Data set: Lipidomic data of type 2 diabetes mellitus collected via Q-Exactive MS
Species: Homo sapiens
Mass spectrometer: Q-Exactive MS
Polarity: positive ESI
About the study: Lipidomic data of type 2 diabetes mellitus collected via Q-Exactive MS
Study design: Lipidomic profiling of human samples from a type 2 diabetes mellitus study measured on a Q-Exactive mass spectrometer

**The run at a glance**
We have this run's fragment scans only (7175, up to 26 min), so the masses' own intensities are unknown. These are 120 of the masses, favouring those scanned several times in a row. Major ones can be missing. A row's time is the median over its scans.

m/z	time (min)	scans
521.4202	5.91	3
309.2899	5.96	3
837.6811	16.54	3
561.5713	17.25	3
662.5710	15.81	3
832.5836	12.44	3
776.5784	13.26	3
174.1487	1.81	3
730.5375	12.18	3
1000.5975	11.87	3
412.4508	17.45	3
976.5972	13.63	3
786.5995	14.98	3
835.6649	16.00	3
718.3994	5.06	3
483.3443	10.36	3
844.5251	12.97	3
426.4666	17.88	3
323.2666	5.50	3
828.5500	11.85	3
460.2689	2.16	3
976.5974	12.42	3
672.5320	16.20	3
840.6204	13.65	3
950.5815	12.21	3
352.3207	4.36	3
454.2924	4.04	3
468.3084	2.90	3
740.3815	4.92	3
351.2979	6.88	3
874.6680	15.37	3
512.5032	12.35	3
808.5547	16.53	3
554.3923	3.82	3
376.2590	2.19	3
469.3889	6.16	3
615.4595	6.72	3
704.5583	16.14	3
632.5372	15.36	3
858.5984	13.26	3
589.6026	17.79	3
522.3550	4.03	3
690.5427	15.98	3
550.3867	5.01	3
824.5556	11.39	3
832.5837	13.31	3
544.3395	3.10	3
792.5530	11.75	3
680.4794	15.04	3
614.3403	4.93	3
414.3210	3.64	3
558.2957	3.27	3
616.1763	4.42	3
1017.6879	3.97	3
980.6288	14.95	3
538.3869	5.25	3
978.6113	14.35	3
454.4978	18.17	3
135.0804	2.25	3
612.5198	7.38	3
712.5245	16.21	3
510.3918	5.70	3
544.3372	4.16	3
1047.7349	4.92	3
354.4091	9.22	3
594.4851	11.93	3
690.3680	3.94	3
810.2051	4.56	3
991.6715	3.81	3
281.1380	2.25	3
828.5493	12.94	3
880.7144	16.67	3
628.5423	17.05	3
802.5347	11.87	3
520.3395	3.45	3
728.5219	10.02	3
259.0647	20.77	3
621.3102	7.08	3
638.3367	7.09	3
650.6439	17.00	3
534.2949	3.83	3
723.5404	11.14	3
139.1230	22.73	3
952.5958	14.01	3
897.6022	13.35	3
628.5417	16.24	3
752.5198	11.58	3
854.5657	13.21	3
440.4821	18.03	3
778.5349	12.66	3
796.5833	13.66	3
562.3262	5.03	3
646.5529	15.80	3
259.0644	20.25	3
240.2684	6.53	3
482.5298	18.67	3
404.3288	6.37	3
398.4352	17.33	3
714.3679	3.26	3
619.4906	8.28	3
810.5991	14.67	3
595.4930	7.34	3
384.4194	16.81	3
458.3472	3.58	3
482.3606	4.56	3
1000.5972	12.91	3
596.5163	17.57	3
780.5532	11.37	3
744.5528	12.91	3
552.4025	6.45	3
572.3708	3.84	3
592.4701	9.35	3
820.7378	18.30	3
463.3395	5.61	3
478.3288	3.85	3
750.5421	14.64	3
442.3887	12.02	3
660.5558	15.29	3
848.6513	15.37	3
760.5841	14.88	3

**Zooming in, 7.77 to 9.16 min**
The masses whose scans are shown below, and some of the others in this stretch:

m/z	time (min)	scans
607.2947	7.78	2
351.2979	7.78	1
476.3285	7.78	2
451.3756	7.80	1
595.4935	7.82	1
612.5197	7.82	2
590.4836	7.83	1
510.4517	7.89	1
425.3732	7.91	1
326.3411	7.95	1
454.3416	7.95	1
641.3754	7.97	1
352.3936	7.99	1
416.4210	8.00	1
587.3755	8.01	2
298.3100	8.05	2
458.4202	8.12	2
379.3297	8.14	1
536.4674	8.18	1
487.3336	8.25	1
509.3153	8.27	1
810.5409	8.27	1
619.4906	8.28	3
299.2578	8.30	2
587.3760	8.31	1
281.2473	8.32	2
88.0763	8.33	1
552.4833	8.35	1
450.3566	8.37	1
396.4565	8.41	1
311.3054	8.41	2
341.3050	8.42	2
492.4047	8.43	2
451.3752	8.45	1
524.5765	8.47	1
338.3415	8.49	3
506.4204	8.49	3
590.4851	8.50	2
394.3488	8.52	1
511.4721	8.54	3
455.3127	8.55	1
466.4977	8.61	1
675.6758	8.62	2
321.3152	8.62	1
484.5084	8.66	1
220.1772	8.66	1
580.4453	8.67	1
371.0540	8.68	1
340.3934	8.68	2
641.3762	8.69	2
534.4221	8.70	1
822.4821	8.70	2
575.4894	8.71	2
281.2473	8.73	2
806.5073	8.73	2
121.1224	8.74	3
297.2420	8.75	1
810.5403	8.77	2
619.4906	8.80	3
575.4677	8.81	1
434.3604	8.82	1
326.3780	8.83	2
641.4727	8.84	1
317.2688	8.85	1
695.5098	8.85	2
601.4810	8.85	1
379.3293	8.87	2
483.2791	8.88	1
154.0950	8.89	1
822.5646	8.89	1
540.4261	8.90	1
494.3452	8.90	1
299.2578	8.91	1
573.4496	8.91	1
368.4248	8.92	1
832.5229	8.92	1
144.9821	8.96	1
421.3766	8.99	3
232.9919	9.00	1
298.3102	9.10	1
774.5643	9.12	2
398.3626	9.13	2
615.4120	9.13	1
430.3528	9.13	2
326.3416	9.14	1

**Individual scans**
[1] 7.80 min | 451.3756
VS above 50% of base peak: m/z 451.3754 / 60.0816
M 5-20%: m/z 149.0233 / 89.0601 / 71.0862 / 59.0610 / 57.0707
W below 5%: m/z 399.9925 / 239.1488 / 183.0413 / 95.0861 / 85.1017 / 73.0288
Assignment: By mass alone: 149.0233 C8H5O3+, 95.0861 C7H11+, 89.0601 C4H9O2+, 85.1017 C6H13+, 73.0288 C3H5O2+, 71.0862 C5H11+, 59.0610 C2H7N2+. Commonly read as 149.0233 (phthalate), though other structures fit. No formula scored well. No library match.

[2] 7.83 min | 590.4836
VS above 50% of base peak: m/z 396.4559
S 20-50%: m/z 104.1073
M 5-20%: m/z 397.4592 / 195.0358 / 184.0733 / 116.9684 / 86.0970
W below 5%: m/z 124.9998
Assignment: By mass alone: 104.1073 C5H14NO+, 86.0970 C5H12N+. Commonly read as 104.1073 (choline), though other structures fit. No formula scored well. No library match.

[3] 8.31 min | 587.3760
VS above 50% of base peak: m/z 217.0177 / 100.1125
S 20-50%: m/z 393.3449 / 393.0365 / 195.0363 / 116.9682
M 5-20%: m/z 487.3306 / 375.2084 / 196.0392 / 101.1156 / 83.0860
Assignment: By mass alone: 100.1125 C6H14N+, 83.0860 C6H11+. No formula scored well. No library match.

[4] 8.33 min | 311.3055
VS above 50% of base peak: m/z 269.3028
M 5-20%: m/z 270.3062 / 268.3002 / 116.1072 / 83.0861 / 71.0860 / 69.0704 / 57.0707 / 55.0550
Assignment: Composition C19H39N2O+; not identified further. This scan alone may not settle the call. Much of the strong signal is not assigned to this ion.

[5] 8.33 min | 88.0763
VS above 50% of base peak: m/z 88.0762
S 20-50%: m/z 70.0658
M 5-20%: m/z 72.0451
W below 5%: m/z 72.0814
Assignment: Ion C4H10NO+, likely [M+H]+ of C4H9NO; structure open. Confidence 0.83.
Peak formulas, by exact mass: 70.0658: C4H8N+ loss of H2O | 72.0451: C3H6NO+ loss of CH4 | 88.0762: precursor

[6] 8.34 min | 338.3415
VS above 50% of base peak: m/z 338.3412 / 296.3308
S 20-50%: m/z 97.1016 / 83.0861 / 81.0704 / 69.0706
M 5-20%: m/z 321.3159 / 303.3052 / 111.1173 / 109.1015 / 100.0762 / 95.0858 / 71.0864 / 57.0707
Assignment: Ion C22H44NO+, likely [M+H]+ of C22H43NO; structure open. Confidence 0.75.
Peak formulas, by exact mass: 57.0707: C4H9+ | 69.0706: C5H9+ | 71.0864: C5H11+ | 81.0704: C6H9+ | 83.0861: C6H11+ | 95.0858: C7H11+ | 97.1016: C7H13+ | 100.0762: C5H10NO+ | 109.1015: C8H13+ | 111.1173: C8H15+ | 303.3052: C22H39+ loss of H2O + NH3 | 321.3159: C22H41O+ loss of NH3 | 338.3412: precursor

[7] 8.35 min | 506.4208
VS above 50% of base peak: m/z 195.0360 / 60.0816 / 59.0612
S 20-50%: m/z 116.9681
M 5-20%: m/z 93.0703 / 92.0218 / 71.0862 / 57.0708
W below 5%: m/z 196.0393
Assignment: By mass alone: 93.0703 C7H9+, 71.0862 C5H11+. No formula scored well. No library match.

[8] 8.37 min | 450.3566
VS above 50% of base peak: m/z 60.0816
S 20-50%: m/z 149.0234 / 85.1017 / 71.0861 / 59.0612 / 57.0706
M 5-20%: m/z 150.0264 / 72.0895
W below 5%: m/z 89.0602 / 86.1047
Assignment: Tentative composition C27H48NO4+. Another ion of the same compound would help confirm this. Confidence 0.60.
Peak formulas, by exact mass: 57.0706: C4H9+ | 71.0861: C5H11+ | 85.1017: C6H13+ | 149.0234: C8H5O3+

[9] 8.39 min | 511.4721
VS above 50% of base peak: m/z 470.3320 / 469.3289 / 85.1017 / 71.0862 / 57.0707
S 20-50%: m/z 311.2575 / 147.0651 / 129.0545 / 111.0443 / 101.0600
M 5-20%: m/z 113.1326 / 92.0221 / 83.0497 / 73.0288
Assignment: Composition C32H63O4+; not identified further. Confidence 0.99.
Peak formulas, by exact mass: 57.0707: C4H9+ | 71.0862: C5H11+ | 73.0288: C3H5O2+ | 83.0497: C5H7O+ | 85.1017: C6H13+ | 101.0600: C5H9O2+ | 111.0443: C6H7O2+ | 113.1326: C8H17+ | 129.0545: C6H9O3+ | 147.0651: C6H11O4+

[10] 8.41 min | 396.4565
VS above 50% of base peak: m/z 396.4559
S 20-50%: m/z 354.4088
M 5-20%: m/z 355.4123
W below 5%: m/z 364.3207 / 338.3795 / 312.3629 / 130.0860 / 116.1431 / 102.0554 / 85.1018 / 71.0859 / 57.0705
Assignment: Composition C27H58N+; not identified further.

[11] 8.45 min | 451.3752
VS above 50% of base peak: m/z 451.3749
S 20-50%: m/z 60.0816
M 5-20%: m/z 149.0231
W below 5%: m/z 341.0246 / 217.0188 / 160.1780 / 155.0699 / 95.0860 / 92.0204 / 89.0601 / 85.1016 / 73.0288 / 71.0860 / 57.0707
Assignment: By mass alone: 95.0860 C7H11+, 89.0601 C4H9O2+, 85.1016 C6H13+, 73.0288 C3H5O2+, 71.0860 C5H11+. No formula scored well. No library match.

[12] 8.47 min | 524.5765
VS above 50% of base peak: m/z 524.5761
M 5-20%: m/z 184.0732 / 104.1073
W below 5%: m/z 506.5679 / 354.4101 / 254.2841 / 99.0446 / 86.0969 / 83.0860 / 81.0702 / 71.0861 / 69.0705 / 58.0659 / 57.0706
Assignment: Mass differences fit H2O to 506.5679. By mass alone: 104.1073 C5H14NO+, 99.0446 C5H7O2+, 86.0969 C5H12N+, 83.0860 C6H11+, 81.0702 C6H9+, 71.0861 C5H11+, 69.0705 C5H9+, 57.0706 C4H9+. Commonly read as 104.1073 (choline), though other structures fit. No formula scored well. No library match.

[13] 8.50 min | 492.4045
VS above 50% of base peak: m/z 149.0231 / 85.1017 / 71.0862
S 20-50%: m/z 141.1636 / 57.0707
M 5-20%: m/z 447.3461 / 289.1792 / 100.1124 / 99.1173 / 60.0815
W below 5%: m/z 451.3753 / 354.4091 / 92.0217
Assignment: [M+NH4]+ of C30H50O4; a weak lead is Diundecyl phthalate, CCCCCCCCCCCOC(=O)c1ccccc1C(=O)OCCCCCCCCCCC or something close to it. Confidence 0.58.
Candidates for C30H50O4 [M+NH4]+, with the chance of each: Diundecyl phthalate, CCCCCCCCCCCOC(=O)c1ccccc1C(=O)OCCCCCCCCCCC: 0.09 | 1-O-decyl 2-O-dodecyl benzene-1,2-dicarboxylate, CCCCCCCCCCCCOC(=O)c1ccccc1C(=O)OCCCCCCCCCC: 0.04 | bis(9-methyldecyl) benzene-1,2-dicarboxylate, CC(C)CCCCCCCCOC(=O)c1ccccc1C(=O)OCCCCCCCCC(C)C: 0.03 | other: 0.84
Peak formulas, by exact mass: 57.0707: C4H9+ | 71.0862: C5H11+ | 85.1017: C6H13+ | 99.1173: C7H15+ | 141.1636: C10H21+ | 149.0231: C8H5O3+

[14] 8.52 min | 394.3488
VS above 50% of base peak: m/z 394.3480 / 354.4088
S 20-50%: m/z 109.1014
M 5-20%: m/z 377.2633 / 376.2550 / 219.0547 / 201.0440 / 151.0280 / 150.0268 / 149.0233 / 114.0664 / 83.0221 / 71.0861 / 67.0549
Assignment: By mass alone: 149.0233 C8H5O3+, 114.0664 C4H8N3O+, 109.1014 C8H13+, 71.0861 C5H11+, 67.0549 C5H7+. Commonly read as 149.0233 (phthalate), though other structures fit. No formula scored well. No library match.

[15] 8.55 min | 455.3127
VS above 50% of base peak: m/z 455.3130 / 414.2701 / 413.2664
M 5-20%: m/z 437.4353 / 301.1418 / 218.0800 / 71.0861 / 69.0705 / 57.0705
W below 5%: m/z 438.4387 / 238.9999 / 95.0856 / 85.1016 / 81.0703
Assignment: Tentative composition C27H44NaO4+. Confidence 0.58.
Candidates for C27H44O4 [M+Na]+, with the chance of each: 1-O-hexadecyl 2-O-propan-2-yl benzene-1,2-dicarboxylate, CCCCCCCCCCCCCCCCOC(=O)c1ccccc1C(=O)OC(C)C: 0.29 | other: 0.71
Peak formulas, by exact mass: 57.0705: C4H9+ | 69.0705: C5H9+ | 71.0861: C5H11+ | 81.0703: C6H9+ | 85.1016: C6H13+ | 95.0856: C7H11+ | 301.1418: C16H22NaO4+ | 413.2664: C24H38NaO4+ loss of C3H6 | 455.3130: precursor

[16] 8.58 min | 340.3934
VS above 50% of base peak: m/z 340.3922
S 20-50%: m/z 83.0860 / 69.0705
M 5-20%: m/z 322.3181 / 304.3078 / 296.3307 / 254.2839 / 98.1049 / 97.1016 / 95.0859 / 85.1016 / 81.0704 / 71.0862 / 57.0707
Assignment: Tentative formulas, best first: C23H50N+, score 0.73. Assuming C23H50N+: fragments: 97.1016 C7H13+, 85.1016 C6H13+, 83.0860 C6H11+, 71.0862 C5H11+, 69.0705 C5H9+, 57.0707 C4H9+. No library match.

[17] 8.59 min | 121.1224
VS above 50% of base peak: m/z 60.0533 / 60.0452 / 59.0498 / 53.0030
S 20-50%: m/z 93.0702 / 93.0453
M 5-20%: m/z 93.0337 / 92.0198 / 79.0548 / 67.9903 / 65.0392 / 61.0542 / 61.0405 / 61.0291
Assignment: No formula scored well. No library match.

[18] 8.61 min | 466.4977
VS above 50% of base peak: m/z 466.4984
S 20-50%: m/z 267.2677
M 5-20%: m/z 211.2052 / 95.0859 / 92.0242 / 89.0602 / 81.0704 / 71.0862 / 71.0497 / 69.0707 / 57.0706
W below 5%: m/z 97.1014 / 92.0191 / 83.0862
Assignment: Ion C31H64NO+, likely [M]+ of C31H64NO; structure open. Confidence 0.79.
Candidates for C31H64NO [M]+, with the chance of each: CCCCCCCCCCCCCC(=O)CCCC[N+](C)(C)CCCCCCCCCCC (in silico): 0.17 | other: 0.83
Peak formulas, by exact mass: 57.0706: C4H9+ | 69.0707: C5H9+ | 71.0497: C4H7O+ | 71.0862: C5H11+ | 81.0704: C6H9+ | 83.0862: C6H11+ | 95.0859: C7H11+ | 97.1014: C7H13+ | 211.2052: C14H27O+ | 466.4984: precursor

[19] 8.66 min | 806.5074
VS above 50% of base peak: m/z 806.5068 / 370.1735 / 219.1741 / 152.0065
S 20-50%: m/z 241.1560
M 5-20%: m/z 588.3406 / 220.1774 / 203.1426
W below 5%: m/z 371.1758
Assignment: [M+Na]+ of C48H69N3O6; best candidate, uncertain: Irganox 3114, CC(C)(C)c1cc(Cn2c(=O)n(Cc3cc(C(C)(C)C)c(O)c(C(C)(C)C)c3)c(=O)n(Cc3cc(C(C)(C)C)c(O)c(C(C)(C)C)c3)c2=O)cc(C(C)(C)C)c1O. Confidence 0.69.
Candidates for C48H69N3O6 [M+Na]+, with the chance of each: Irganox 3114, CC(C)(C)c1cc(Cn2c(=O)n(Cc3cc(C(C)(C)C)c(O)c(C(C)(C)C)c3)c(=O)n(Cc3cc(C(C)(C)C)c(O)c(C(C)(C)C)c3)c2=O)cc(C(C)(C)C)c1O: 0.69 | other: 0.31
Peak formulas, by exact mass: 152.0065: C3H3N3NaO3+ | 219.1741: C15H23O+ | 370.1735: C18H25N3NaO4+ | 588.3406: C33H47N3NaO5+ | 806.5068: precursor

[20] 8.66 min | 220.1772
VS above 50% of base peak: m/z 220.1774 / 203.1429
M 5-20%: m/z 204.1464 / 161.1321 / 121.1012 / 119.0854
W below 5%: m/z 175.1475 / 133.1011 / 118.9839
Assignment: No formula scored well. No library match.

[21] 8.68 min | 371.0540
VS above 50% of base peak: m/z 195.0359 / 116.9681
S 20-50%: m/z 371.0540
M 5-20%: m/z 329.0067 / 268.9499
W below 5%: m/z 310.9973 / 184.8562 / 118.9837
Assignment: Likely metal adduct ion. Confidence 0.78.

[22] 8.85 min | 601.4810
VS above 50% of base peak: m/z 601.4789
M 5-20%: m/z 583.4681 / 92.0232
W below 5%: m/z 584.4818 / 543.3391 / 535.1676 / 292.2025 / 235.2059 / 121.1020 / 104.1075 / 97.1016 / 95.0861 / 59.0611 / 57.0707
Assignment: By mass alone: 121.1020 C9H13+, 104.1075 C5H14NO+, 97.1016 C7H13+, 95.0861 C7H11+. Commonly read as 104.1075 (choline), though other structures fit. No formula scored well. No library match.

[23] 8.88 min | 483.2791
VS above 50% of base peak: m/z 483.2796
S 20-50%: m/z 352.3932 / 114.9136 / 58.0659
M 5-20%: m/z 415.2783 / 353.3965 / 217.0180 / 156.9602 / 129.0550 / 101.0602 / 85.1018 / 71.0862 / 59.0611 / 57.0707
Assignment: By mass alone: 129.0550 C6H9O3+, 101.0602 C5H9O2+, 85.1018 C6H13+, 71.0862 C5H11+. No formula scored well. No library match.

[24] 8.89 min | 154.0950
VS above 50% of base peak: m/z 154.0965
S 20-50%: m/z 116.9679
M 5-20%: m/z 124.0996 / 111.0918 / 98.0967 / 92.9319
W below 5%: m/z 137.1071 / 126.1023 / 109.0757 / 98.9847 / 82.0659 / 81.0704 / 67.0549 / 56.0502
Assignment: No formula scored well. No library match.

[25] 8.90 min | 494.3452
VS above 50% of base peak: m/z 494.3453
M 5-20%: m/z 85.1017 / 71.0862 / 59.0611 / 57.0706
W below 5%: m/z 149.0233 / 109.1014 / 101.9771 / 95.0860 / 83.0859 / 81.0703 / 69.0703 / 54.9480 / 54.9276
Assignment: By mass alone: 149.0233 C8H5O3+, 109.1014 C8H13+, 95.0860 C7H11+, 85.1017 C6H13+, 83.0859 C6H11+, 81.0703 C6H9+, 71.0862 C5H11+, 69.0703 C5H9+. Commonly read as 149.0233 (phthalate), though other structures fit. No formula scored well. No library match.

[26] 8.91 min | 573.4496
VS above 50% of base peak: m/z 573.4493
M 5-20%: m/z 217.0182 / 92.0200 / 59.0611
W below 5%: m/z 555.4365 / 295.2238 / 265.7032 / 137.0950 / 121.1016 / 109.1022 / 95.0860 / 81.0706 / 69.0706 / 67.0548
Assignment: By mass alone: 121.1016 C9H13+, 95.0860 C7H11+, 81.0706 C6H9+, 67.0548 C5H7+. No formula scored well. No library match.

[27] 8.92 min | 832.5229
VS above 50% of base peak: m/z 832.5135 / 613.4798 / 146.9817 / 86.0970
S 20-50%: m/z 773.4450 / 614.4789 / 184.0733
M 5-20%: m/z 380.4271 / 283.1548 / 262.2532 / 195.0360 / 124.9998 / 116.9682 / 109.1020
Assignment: By mass alone: 86.0970 C5H12N+. No formula scored well. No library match.

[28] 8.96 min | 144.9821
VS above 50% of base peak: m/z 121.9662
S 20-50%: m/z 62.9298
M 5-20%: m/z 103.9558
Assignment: Likely inorganic or metal-containing ion. Confidence 0.80.

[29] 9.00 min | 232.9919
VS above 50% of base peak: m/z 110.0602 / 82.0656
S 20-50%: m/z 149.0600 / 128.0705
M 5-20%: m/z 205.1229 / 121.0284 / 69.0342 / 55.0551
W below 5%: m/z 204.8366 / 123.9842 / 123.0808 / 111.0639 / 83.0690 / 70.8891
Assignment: No formula scored well. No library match.

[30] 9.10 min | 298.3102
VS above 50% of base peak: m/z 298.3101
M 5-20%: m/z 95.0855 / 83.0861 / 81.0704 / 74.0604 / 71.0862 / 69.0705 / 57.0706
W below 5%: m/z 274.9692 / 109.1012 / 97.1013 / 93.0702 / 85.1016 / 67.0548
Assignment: Ion C19H40NO+, likely [M+H]+ of C19H39NO; structure open. Confidence 0.81.
Peak formulas, by exact mass: 57.0706: C4H9+ | 67.0548: C5H7+ | 69.0705: C5H9+ | 71.0862: C5H11+ | 74.0604: C3H8NO+ | 81.0704: C6H9+ | 83.0861: C6H11+ | 85.1016: C6H13+ | 93.0702: C7H9+ | 95.0855: C7H11+ | 97.1013: C7H13+ | 109.1012: C8H13+ | 298.3101: precursor

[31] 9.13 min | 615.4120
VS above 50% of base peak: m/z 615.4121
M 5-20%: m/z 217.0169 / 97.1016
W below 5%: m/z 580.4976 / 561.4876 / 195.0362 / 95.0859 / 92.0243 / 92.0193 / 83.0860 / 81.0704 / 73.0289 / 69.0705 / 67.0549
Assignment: Ion C37H56N2NaO4+, likely [M+Na]+ of C37H56N2O4; structure open. Another ion of the same compound would help confirm this. Confidence 0.71.
Peak formulas, by exact mass: 67.0549: C5H7+ | 69.0705: C5H9+ | 73.0289: C3H5O2+ | 81.0704: C6H9+ | 83.0860: C6H11+ | 95.0859: C7H11+ | 97.1016: C7H13+ | 615.4121: precursor

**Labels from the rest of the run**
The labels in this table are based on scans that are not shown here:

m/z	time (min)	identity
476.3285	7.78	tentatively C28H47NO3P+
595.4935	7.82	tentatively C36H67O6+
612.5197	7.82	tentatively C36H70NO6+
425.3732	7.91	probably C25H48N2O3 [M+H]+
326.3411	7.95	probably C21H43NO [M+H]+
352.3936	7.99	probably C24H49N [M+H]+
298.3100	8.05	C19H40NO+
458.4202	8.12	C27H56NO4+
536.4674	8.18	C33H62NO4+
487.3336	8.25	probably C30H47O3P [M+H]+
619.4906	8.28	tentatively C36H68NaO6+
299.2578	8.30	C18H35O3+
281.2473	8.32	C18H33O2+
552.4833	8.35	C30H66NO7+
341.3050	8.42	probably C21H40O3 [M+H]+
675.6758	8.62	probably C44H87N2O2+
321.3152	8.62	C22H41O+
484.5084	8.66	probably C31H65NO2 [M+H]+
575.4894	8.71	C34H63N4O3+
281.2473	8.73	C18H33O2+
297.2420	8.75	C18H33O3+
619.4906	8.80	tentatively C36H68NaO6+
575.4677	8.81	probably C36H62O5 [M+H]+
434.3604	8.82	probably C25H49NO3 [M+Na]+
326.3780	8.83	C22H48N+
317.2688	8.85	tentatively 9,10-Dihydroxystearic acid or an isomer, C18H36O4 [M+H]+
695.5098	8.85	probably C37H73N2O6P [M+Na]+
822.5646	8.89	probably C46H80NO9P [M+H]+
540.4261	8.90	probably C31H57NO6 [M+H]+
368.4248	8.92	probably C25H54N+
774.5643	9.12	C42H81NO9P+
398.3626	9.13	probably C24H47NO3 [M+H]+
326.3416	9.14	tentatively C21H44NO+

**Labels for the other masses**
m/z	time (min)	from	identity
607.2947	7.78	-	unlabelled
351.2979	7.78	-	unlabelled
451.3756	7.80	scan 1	unlabelled
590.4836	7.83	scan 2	unlabelled
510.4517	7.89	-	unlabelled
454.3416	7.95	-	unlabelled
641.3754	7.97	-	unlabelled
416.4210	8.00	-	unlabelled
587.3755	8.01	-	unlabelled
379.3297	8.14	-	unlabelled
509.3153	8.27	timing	probably [M+Na]+ of the molecule that gives 487.3336 (C30H47O3P)
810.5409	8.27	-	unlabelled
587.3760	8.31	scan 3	unlabelled
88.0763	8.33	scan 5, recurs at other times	probably C4H9NO [M+H]+ (perhaps background, or a peak's tail)
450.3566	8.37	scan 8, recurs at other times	tentatively C27H48NO4+ (perhaps background, or a peak's tail)
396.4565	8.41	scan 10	probably C27H58N+
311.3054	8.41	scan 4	probably C19H39N2O+ (the spectrum may be mixed)
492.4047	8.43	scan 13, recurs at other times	tentatively Diundecyl phthalate or an isomer, C30H50O4 [M+NH4]+, usually a lab contaminant (perhaps background, or a peak's tail)
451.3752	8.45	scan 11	unlabelled
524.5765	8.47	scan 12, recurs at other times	unlabelled (perhaps background, or a peak's tail)
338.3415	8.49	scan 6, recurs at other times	probably C22H43NO [M+H]+ (perhaps background, or a peak's tail)
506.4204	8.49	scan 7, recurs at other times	unlabelled (perhaps background, or a peak's tail)
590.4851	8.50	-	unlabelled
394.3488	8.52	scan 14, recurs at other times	unlabelled (perhaps background, or a peak's tail)
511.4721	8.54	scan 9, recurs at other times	C32H63O4+ (perhaps background, or a peak's tail)
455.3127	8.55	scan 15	tentatively C27H44NaO4+
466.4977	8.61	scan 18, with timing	probably [M+H-H2O]+ of the molecule that gives 484.5084 (C31H65NO2)
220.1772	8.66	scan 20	unlabelled
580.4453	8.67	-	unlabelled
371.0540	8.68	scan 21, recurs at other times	probably a metal adduct ion (perhaps background, or a peak's tail)
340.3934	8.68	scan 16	unlabelled
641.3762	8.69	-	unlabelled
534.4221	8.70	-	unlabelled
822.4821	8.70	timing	probably [M+K]+ of the molecule that gives 806.5073 (tentatively Irganox 3114), usually a lab contaminant
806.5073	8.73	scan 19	tentatively Irganox 3114, C48H69N3O6 [M+Na]+, usually a lab contaminant
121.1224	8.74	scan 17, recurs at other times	unlabelled (perhaps background, or a peak's tail)
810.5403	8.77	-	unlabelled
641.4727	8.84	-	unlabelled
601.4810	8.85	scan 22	unlabelled
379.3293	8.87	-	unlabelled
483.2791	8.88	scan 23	unlabelled
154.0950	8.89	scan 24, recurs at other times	unlabelled (perhaps background, or a peak's tail)
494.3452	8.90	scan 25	unlabelled
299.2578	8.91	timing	probably [M+H-H2O]+ of the molecule that gives 317.2688 (tentatively 9,10-Dihydroxystearic acid or an isomer)
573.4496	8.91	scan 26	unlabelled
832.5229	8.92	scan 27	unlabelled
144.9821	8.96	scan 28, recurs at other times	probably an inorganic or metal-containing ion (perhaps background, or a peak's tail)
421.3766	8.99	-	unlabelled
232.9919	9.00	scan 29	unlabelled
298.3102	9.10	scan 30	probably C19H39NO [M+H]+
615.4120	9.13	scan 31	probably C37H56N2O4 [M+Na]+
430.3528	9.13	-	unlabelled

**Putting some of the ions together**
- At 8.25 min, 2 masses probably come from one molecule, C30H47O3P: 487.3336 [M+H]+ and 509.3153 [M+Na]+.
- At 8.66 min, 2 masses probably come from one molecule, C31H65NO2: 484.5084 [M+H]+ and 466.4977 [M+H-H2O]+.
- At 8.73 min, 2 masses probably come from one molecule, tentatively Irganox 3114 (C48H69N3O6), usually a lab contaminant: 806.5073 [M+Na]+ and 822.4821 [M+K]+.
- At 8.85 min, 2 masses probably come from one molecule, tentatively 9,10-Dihydroxystearic acid or an isomer (C18H36O4): 317.2688 [M+H]+ and 299.2578 [M+H-H2O]+.